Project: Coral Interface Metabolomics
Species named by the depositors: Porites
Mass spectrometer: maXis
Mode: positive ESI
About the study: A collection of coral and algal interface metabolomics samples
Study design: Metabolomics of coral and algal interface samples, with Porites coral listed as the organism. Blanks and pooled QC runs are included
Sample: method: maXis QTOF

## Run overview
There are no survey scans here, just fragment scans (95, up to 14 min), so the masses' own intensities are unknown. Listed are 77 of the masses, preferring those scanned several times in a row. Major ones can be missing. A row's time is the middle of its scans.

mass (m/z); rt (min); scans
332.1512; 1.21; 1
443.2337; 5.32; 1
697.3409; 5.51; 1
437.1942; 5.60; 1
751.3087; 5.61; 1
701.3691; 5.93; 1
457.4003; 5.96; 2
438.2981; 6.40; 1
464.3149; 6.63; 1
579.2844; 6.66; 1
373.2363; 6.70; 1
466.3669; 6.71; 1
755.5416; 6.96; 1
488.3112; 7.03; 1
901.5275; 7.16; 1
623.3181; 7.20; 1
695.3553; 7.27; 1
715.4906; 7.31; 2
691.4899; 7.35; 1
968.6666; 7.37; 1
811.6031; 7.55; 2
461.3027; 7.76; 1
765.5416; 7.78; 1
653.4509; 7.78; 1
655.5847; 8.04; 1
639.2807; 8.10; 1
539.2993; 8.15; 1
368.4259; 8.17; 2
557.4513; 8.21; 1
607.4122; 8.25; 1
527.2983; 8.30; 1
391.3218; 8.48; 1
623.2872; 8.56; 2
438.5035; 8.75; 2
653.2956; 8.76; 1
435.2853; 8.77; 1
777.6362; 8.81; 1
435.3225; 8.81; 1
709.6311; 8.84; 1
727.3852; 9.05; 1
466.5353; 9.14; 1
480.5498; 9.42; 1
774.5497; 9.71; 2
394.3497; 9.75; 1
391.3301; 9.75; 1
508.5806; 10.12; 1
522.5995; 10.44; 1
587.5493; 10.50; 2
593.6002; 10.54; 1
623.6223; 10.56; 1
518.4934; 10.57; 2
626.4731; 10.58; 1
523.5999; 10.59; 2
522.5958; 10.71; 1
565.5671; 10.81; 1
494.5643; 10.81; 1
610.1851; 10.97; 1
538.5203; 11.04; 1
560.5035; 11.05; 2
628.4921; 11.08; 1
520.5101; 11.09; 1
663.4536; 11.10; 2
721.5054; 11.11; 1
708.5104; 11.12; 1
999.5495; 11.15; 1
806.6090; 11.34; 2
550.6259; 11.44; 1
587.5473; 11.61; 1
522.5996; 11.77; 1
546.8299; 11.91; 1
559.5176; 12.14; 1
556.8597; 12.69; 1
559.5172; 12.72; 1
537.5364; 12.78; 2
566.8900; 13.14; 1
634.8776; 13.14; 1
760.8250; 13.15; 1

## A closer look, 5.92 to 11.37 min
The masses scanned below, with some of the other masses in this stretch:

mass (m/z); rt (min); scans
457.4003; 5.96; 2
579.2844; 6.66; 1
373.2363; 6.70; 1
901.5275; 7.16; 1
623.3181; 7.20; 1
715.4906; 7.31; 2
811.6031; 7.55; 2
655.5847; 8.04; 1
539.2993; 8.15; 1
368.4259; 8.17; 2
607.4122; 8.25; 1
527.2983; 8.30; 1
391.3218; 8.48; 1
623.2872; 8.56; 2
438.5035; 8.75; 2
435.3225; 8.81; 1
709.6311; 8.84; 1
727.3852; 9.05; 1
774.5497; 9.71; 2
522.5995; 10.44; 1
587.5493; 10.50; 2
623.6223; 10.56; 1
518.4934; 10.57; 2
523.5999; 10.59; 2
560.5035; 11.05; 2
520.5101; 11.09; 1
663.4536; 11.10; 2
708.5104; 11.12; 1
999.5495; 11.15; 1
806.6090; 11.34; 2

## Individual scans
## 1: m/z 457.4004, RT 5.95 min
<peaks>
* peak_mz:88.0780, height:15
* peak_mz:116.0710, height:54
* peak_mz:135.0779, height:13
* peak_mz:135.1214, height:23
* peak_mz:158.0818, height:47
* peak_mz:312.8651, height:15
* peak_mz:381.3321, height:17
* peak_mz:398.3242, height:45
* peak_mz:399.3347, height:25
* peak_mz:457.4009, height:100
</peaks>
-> Fragments with one fitting formula: 158.0818 C7H12NO3+, 116.0710 C5H10NO2+. Formula: undetermined. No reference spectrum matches.

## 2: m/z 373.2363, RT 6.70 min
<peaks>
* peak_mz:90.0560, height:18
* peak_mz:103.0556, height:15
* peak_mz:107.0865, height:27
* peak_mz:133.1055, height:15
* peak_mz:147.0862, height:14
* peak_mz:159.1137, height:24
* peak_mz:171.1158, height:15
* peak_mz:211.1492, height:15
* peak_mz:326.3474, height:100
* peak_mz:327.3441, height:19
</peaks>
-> Ion formula probably C23H33O4+. Some main peaks are unassigned, so the spectrum may be mixed.

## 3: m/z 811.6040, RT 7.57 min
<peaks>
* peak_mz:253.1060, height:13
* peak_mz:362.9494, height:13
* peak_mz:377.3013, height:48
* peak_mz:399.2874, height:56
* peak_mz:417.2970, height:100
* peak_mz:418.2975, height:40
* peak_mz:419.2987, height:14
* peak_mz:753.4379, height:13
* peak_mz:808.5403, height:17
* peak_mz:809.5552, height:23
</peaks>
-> Composition C48H84NaO8+; not identified further. This scan alone may not settle the call.

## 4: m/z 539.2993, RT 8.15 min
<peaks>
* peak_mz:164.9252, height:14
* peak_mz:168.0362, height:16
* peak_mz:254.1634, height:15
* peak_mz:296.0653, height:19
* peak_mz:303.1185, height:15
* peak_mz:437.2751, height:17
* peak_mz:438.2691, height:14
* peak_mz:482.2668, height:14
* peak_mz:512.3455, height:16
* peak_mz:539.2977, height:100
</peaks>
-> Ion formula probably C30H44NaO7+. This scan alone may not settle the call.

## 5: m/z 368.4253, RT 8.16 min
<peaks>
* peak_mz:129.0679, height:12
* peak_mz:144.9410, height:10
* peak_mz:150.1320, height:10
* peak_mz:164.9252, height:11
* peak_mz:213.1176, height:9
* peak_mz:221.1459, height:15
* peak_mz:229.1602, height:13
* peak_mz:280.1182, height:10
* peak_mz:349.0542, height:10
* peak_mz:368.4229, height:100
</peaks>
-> Ion formula probably C25H54N+. This scan alone may not settle the call.

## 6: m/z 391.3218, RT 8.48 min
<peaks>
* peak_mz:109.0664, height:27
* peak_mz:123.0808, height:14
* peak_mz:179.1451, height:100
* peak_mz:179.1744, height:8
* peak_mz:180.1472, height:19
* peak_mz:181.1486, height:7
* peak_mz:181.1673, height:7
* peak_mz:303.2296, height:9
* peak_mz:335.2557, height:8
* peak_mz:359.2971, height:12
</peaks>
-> Mass differences fit CH4O to 359.2971. Fragments with one fitting formula: 123.0808 C8H11O+. Formula: undetermined. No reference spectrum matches.

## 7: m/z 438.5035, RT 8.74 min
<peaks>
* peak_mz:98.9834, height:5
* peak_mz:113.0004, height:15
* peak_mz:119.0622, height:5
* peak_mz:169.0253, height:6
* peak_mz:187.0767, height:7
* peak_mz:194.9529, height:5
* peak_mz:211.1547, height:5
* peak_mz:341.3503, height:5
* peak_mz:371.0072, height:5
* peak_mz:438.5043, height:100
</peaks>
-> Ion formula probably C30H64N+. This scan alone may not settle the call.

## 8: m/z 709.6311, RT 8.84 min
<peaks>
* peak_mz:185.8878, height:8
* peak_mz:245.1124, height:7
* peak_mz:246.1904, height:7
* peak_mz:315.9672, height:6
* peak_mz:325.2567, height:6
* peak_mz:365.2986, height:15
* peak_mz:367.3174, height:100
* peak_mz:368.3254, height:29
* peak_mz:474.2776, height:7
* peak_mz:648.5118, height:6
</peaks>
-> Formula: undetermined. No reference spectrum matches.

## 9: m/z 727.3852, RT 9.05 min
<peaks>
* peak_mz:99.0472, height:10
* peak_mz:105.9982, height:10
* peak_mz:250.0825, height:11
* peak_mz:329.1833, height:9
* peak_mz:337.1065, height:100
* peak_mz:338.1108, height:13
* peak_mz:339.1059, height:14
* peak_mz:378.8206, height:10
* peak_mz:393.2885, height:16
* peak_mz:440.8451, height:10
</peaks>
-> Formula: undetermined. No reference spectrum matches.

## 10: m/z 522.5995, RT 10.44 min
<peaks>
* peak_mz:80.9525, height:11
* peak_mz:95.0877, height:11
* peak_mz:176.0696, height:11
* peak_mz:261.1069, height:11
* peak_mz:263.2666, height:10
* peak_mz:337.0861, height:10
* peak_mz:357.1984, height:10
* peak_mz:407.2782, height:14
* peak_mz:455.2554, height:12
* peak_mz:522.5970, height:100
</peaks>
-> Ion formula probably C36H76N+. This scan alone may not settle the call. Some main peaks are unassigned, so the spectrum may be mixed.

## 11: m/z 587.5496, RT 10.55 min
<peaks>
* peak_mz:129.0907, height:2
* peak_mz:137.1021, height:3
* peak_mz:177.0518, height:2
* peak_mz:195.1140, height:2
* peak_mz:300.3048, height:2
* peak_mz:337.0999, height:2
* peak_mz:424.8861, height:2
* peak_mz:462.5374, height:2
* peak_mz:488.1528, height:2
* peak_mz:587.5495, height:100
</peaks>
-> Ion formula probably C36H72N2NaO2+. Another ion of the same compound would help confirm this.

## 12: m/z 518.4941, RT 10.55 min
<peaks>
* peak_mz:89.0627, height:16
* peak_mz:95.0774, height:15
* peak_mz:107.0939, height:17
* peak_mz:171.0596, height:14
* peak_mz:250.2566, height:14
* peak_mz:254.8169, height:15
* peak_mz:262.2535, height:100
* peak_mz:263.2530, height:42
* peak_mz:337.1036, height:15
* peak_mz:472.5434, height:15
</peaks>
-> Formula: undetermined. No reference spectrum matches.

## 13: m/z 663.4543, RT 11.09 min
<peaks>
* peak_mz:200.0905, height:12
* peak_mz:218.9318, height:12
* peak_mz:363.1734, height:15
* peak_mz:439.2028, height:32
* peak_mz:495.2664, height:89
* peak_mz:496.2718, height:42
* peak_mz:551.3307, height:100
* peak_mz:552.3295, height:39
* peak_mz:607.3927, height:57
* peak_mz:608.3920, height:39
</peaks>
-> Tentatively Tris(2,4-di-tert-butylphenyl)phosphate, CC(C)(C)c1ccc(OP(=O)(Oc2ccc(C(C)(C)C)cc2C(C)(C)C)Oc2ccc(C(C)(C)C)cc2C(C)(C)C)c(C(C)(C)C)c1 or a related isomer (C42H63O4P, [M+H]+). Likely class: Organic phosphoric acids and derivatives.
Peak formulas, by exact mass:
  439.2028: C26H32O4P+
  495.2664: C30H40O4P+
  551.3307: C34H48O4P+
  607.3927: C38H56O4P+ (C4H8 lost)
Chance of each structure for C42H63O4P [M+H]+:
  Tris(2,4-di-tert-butylphenyl)phosphate, CC(C)(C)c1ccc(OP(=O)(Oc2ccc(C(C)(C)C)cc2C(C)(C)C)Oc2ccc(C(C)(C)C)cc2C(C)(C)C)c(C(C)(C)C)c1 0.20
  something else 0.80

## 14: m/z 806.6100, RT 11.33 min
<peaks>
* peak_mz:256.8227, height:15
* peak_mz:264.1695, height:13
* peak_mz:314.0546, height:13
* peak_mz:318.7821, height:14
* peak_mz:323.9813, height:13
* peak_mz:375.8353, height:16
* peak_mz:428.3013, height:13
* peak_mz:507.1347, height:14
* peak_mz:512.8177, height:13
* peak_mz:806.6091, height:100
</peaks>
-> Ion formula probably C45H85NNaO9+. Another ion of the same compound would help confirm this.

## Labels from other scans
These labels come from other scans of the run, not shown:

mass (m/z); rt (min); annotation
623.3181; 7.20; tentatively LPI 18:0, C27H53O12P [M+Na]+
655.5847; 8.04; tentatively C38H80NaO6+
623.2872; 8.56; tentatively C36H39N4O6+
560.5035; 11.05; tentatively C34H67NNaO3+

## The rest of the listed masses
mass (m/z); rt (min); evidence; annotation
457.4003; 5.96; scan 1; unlabelled
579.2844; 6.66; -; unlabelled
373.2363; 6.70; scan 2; tentatively C23H33O4+ (the spectrum may be mixed)
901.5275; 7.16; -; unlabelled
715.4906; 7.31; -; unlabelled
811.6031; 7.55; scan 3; probably C48H84NaO8+
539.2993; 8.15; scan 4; tentatively C30H44NaO7+
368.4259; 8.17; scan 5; tentatively C25H54N+
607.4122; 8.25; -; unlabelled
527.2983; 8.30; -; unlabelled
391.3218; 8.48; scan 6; unlabelled
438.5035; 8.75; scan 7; tentatively C30H64N+
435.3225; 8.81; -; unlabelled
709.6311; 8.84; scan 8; unlabelled
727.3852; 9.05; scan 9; unlabelled
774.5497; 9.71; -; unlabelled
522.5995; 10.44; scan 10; tentatively C36H76N+ (the spectrum may be mixed)
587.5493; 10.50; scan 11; tentatively C36H72N2NaO2+
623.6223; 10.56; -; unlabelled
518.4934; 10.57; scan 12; unlabelled
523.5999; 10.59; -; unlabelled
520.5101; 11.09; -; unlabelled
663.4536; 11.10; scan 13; tentatively Tris(2,4-di-tert-butylphenyl)phosphate or an isomer, C42H63O4P [M+H]+, usually a lab contaminant
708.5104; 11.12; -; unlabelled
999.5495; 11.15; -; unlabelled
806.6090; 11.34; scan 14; tentatively C45H85NNaO9+